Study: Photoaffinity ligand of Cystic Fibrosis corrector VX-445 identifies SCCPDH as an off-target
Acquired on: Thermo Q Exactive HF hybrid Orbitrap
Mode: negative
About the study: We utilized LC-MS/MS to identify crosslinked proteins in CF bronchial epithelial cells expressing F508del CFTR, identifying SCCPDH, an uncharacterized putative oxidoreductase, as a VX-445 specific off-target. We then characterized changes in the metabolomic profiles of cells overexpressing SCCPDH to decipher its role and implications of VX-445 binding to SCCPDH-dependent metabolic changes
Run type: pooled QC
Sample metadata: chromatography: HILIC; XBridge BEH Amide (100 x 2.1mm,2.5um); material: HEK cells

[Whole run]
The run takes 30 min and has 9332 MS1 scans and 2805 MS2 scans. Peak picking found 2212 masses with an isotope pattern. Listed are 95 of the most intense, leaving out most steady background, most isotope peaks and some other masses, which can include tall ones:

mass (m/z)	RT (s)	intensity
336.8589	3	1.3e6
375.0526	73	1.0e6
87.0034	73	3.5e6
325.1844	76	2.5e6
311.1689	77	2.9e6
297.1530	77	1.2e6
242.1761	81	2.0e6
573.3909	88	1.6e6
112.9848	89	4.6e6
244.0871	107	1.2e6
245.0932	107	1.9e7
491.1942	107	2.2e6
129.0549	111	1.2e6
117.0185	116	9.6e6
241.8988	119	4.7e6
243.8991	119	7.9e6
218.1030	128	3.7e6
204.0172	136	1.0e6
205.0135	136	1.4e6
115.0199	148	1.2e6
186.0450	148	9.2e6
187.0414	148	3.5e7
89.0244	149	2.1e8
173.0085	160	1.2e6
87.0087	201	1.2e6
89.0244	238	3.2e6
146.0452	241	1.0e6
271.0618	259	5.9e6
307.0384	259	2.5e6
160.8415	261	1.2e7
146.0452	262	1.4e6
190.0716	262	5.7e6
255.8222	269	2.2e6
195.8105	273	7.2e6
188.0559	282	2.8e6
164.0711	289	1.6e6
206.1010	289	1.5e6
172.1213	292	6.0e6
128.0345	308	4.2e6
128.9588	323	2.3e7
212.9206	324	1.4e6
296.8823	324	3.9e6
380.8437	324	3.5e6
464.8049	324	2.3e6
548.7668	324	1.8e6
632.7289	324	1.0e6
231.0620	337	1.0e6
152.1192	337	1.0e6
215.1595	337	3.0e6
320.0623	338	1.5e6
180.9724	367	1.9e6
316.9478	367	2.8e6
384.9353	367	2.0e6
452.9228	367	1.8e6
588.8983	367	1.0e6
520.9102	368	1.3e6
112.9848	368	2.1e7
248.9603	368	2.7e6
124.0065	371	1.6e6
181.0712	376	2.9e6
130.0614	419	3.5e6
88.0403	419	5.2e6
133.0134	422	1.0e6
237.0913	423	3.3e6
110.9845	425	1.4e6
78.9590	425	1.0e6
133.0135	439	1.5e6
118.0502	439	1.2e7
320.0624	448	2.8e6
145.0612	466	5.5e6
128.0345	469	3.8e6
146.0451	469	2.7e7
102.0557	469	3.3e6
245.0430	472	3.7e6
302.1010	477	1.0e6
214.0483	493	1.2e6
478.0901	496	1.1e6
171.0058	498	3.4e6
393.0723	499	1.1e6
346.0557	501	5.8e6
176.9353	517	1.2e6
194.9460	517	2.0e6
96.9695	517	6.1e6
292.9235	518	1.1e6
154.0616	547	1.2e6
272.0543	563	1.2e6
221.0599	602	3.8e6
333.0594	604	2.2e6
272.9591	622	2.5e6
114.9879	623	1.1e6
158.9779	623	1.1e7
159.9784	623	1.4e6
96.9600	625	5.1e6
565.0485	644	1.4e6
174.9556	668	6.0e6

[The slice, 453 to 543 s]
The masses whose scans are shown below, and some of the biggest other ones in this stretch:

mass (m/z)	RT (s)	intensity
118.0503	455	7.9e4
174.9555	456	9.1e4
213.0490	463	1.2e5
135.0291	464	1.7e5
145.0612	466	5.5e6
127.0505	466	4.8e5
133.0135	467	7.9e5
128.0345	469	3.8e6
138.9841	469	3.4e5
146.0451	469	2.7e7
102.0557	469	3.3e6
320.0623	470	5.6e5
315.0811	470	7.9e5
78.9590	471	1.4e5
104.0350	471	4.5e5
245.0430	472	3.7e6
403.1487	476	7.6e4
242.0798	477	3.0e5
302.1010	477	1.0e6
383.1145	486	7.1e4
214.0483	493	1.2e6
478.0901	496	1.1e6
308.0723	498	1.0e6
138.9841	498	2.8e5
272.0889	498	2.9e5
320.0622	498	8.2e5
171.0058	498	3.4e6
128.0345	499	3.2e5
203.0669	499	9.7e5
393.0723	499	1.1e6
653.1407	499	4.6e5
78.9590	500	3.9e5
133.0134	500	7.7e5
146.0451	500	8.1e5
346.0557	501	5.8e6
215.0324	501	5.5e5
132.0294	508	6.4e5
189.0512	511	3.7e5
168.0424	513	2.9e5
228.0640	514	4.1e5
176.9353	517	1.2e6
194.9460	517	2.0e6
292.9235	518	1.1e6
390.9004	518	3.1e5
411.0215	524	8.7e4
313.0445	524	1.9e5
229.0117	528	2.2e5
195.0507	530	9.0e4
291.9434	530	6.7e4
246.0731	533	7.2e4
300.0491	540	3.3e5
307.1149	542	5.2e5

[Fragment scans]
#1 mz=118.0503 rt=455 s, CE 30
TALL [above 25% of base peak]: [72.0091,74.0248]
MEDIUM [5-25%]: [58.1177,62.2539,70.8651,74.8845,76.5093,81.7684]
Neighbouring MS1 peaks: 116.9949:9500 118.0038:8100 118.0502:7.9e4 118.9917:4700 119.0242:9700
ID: C4H8NO3-; most likely C4H9NO3 as [M-H]-. No structure assigned.
Ranked candidates for C4H9NO3 [M-H]-: 38% threonine, CC(O)C(N)C(=O)O | 16% O-methylserine, COCC(N)C(=O)O | 11% 2,3-dihydroxybutanamide, CC(O)C(O)C(N)=O | 35% something else
Assigned peaks: 74.0248 = C2H4NO2- loss of C2H4O | 72.0091 = C2H2NO2- loss of C2H6O

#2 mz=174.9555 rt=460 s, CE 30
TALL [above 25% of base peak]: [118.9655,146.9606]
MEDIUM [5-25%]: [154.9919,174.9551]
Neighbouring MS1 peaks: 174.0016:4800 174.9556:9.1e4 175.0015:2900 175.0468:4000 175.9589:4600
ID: Reads as inorganic or metal-containing ion.

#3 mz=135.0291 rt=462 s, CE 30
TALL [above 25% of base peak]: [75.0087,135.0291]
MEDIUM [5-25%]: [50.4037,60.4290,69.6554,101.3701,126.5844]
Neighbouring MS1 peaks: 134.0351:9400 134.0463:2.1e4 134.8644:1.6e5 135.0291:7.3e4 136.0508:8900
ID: Ion formula C4H7O5-; adduct and structure open. A better scan would help confirm this. The spectrum may be mixed.
Assigned peaks: 135.0291 = C4H7O5- precursor | 75.0087 = C2H3O3- loss of C2H4O2

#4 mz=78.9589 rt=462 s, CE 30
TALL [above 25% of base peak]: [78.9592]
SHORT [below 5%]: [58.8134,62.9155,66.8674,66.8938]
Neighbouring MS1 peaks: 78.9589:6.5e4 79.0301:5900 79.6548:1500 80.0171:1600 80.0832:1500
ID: Ion formula O3P-; adduct and structure open. Possibly formed in the source.

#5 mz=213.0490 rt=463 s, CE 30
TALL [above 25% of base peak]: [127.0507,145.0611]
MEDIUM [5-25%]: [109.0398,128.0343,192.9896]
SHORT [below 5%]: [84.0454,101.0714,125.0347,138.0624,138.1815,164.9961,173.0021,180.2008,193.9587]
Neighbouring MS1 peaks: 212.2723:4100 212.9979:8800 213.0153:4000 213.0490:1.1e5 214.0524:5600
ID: [M-H+HCOONa]- of C5H10N2O3, probably Glutamine, NC(=O)CCC(N)C(=O)O. Class: Carboxylic acids and derivatives. This ion alone may not settle the call.
Assigned peaks: 145.0611 = C5H9N2O3- loss of CHNaO2 | 128.0343 = C5H6NO3- loss of CH4NNaO2 | 127.0507 = C5H7N2O2- (piece *C(=O)C(N)CCC(N)=O) | 125.0347 = C5H5N2O2-

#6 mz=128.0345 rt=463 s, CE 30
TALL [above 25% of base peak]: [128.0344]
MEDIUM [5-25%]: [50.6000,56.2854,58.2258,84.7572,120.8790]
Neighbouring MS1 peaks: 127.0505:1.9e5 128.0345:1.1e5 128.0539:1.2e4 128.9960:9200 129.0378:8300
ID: Ion formula C5H6NO3-; adduct and structure open. This ion alone may not settle the call.

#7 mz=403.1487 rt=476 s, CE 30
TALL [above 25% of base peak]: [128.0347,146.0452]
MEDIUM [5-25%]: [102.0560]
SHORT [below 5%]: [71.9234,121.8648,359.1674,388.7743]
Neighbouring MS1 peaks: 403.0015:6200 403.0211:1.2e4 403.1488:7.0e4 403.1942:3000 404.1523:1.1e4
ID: Candidate ion formulas, none certain: C13H28N2O10P-, score 0.37; C20H23N2O7-, score 0.11.

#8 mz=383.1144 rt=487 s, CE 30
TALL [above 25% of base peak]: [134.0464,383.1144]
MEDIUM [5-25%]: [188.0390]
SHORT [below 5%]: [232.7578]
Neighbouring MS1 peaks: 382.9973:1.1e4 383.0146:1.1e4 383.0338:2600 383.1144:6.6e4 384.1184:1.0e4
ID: [M-H]- of C14H20N6O5S; best candidate, uncertain: S-adenosylhomocysteine, Nc1ncnc2c1ncn2C1OC(CSCCC(N)C(=O)O)C(O)C1O. Class: 5'-deoxyribonucleosides.
Ranked candidates for C14H20N6O5S [M-H]-: 58% S-adenosylhomocysteine, Nc1ncnc2c1ncn2C1OC(CSCCC(N)C(=O)O)C(O)C1O | 4% Nc1ncnc2c1ncn2C1OC(CNC(CCS)C(=O)O)C(O)C1O | 3% Nc1ncnc2c1ncn2C1OC(C(S)CCC(N)C(=O)O)C(O)C1O | 35% something else
Assigned peaks: 383.1144 = C14H19N6O5S- precursor | 188.0390 = C7H10NO3S-

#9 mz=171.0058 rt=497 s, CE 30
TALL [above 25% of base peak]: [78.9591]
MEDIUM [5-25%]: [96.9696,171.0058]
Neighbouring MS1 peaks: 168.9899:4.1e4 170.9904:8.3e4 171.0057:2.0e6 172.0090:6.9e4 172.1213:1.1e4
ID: C3H8O6P-; most likely C3H9O6P as [M-H]-. No structure assigned.
Ranked candidates for C3H9O6P [M-H]-: 48% Glycerol 3-phosphate, O=P(O)(O)OCC(O)CO | 23% Glycerol 2-phosphate, O=P(O)(O)OC(CO)CO | 29% something else
Assigned peaks: 171.0058 = C3H8O6P- precursor | 96.9696 = H2O4P- loss of C3H6O2 | 78.9591 = O3P- loss of C3H8O3

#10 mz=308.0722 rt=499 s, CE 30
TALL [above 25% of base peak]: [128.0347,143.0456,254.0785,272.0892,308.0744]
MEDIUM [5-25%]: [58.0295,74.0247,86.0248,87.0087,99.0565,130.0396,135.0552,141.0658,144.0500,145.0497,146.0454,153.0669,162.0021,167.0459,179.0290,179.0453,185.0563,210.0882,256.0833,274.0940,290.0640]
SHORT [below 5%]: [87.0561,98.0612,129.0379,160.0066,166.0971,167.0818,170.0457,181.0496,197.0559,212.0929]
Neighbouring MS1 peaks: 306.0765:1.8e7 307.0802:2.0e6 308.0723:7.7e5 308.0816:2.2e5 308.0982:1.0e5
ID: No confident match or formula.

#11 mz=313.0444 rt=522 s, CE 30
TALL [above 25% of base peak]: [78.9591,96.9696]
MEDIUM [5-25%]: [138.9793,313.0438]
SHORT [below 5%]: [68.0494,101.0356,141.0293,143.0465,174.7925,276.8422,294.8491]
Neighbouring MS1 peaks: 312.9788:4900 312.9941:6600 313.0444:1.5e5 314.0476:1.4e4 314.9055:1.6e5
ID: [M-H]- of C8H15N2O9P; best candidate, uncertain: Phosphoribosyl-N-formylglycineamide, O=CNCC(=O)NC1OC(COP(=O)(O)O)C(O)C1O.
Ranked candidates for C8H15N2O9P [M-H]-: 67% Phosphoribosyl-N-formylglycineamide, O=CNCC(=O)NC1OC(COP(=O)(O)O)C(O)C1O | 3% O=CNCC(=O)NC1OCC(O)C(O)C1OP(=O)(O)O | 30% something else
Assigned peaks: 313.0438 = C8H14N2O9P- precursor | 138.9793 = C2H4O5P- | 96.9696 = H2O4P- | 78.9591 = O3P-

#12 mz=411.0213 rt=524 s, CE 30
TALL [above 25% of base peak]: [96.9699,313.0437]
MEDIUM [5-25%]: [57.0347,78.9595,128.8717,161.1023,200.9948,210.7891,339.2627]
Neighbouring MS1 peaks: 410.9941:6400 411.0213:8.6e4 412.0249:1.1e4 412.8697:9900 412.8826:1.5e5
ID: Losses from the precursor: H3PO4 to 313.0437.

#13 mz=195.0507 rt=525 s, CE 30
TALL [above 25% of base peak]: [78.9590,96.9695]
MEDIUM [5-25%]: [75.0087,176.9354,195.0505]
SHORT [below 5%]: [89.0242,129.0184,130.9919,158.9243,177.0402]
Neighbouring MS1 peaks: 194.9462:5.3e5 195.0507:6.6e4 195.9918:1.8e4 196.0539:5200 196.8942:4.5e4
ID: Tentative composition C6H11O7-. Some main peaks are unassigned, so the spectrum may be mixed. The spectrum may be mixed.

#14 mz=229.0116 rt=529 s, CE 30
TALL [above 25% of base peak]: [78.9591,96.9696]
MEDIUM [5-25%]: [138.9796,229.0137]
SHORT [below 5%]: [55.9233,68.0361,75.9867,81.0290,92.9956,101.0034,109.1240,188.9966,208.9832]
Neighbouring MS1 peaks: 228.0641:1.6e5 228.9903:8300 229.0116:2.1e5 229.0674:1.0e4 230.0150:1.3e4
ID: [M-H]- of C5H11O8P; best candidate, uncertain: Ribose-5-phosphate, O=CC(O)C(O)C(O)COP(=O)(O)O.
Ranked candidates for C5H11O8P [M-H]-: 58% Ribose-5-phosphate, O=CC(O)C(O)C(O)COP(=O)(O)O | 8% Ribose 5-phosphate, O=P(O)(O)OCC1OC(O)C(O)C1O | 34% something else
Assigned peaks: 229.0137 = C5H10O8P- precursor | 138.9796 = C2H4O5P- loss of C3H6O3 | 96.9696 = H2O4P- | 78.9591 = O3P-

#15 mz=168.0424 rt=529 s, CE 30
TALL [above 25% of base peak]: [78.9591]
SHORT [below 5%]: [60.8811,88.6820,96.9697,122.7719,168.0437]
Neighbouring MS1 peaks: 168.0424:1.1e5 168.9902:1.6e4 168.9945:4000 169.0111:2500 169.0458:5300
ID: C4H11NO4P-; most likely C4H12NO4P as [M-H]-. No structure assigned.
Ranked candidates for C4H12NO4P [M-H]-: 46% Demanyl phosphate, CN(C)CCOP(=O)(O)O | 9% 2-(ethylamino)ethyl dihydrogen phosphate, CCNCCOP(=O)(O)O | 3% (2-amino-2-methylpropyl) dihydrogen phosphate, CC(C)(N)COP(=O)(O)O | 42% something else
Assigned peaks: 168.0437 = C4H11NO4P- precursor | 78.9591 = O3P- loss of C4H11NO

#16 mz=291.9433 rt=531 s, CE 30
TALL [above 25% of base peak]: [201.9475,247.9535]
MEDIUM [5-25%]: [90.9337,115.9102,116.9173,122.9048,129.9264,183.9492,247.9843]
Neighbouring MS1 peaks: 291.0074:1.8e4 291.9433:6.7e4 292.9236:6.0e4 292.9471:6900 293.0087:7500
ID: Reads as inorganic or metal-containing ion.

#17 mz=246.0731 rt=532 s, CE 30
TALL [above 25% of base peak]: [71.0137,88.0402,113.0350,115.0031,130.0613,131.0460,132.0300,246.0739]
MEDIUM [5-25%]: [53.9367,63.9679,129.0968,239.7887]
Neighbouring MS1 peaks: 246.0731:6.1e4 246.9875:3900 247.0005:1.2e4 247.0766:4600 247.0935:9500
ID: [M-H]- of C8H13N3O6; a weak lead is Asn-Asp, NC(=O)CC(N)C(=O)NC(CC(=O)O)C(=O)O or something close to it. Class: Carboxylic acids and derivatives.
Assigned peaks: 246.0739 = C8H12N3O6- precursor | 132.0300 = C4H6NO4- | 131.0460 = C4H7N2O3- | 130.0613 = C4H8N3O2- | 115.0031 = C4H3O4- | 113.0350 = C4H5N2O2- | 88.0402 = C3H6NO2- | 71.0137 = C3H3O2-

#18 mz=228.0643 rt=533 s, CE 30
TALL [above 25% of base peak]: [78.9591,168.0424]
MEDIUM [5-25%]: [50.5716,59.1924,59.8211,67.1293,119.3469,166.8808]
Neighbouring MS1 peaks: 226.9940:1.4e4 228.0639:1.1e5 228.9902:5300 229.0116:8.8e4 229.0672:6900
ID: Ion formula C6H15NO6P-; adduct and structure open.
Assigned peaks: 168.0424 = C4H11NO4P- loss of C2H4O2 | 78.9591 = O3P-

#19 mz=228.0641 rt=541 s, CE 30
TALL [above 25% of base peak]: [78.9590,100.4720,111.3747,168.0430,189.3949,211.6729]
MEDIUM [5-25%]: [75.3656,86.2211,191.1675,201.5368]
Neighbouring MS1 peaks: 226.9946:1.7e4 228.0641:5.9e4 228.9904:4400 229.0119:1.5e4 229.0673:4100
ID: Ion formula C6H15NO6P-; adduct and structure open. Some main peaks are unassigned, so the spectrum may be mixed.

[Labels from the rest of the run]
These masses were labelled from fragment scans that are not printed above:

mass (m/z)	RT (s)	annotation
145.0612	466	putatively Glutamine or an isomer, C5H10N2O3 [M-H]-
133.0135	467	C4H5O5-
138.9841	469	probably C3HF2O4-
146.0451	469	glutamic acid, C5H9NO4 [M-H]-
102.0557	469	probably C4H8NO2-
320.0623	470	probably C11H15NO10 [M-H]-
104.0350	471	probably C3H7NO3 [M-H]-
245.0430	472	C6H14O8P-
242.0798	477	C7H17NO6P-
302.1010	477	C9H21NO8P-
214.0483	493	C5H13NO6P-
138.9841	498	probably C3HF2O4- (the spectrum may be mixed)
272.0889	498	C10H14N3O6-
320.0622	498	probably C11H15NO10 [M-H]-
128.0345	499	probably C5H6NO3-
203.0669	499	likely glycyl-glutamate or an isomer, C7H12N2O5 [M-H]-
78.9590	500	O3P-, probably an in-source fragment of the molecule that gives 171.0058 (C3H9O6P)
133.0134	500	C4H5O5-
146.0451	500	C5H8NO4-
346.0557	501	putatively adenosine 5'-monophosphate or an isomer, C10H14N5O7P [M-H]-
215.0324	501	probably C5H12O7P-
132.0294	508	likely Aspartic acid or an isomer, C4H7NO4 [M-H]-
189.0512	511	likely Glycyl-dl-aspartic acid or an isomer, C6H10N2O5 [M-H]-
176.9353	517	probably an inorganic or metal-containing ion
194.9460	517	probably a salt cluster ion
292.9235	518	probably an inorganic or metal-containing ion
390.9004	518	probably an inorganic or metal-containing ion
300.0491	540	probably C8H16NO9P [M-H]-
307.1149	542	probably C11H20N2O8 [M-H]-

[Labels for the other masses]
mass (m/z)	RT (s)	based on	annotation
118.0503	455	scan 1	probably C4H9NO3 [M-H]-
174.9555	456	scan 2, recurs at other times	probably an inorganic or metal-containing ion (perhaps background, or a peak's tail)
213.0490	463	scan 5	likely Glutamine, C5H10N2O3 [M-H+HCOONa]-
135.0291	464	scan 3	probably C4H7O5- (the spectrum may be mixed)
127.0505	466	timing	probably [M-H-H2O]- of the molecule that gives 145.0612 (putatively Glutamine or an isomer)
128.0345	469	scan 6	probably C5H6NO3-
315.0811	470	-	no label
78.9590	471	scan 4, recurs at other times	probably O3P- (perhaps background, or a peak's tail)
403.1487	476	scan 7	no label
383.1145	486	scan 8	tentatively S-adenosylhomocysteine, C14H20N6O5S [M-H]-
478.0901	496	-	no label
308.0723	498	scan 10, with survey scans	probably an isotope peak of 306.0765
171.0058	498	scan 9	probably C3H9O6P [M-H]-
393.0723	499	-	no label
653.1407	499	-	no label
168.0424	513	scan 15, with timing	C4H11NO4P-, probably an in-source fragment of the molecule that gives 228.0640 (C6H15NO6P-)
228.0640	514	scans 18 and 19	C6H15NO6P-
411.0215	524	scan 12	no label
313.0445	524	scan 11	tentatively Phosphoribosyl-N-formylglycineamide, C8H15N2O9P [M-H]-
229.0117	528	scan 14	tentatively Ribose-5-phosphate, C5H11O8P [M-H]-
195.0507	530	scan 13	tentatively C6H11O7- (the spectrum may be mixed)
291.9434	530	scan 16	probably an inorganic or metal-containing ion
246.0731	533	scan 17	tentatively Asn-Asp or an isomer, C8H13N3O6 [M-H]-

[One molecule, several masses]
- At 466 s, 2 masses probably come from one molecule, putatively Glutamine or an isomer (C5H10N2O3): 145.0612 [M-H]- and 127.0505 [M-H-H2O]-.
- At 498 s, 2 masses probably come from one molecule, C3H9O6P: 171.0058 [M-H]- and 78.9590 fragment.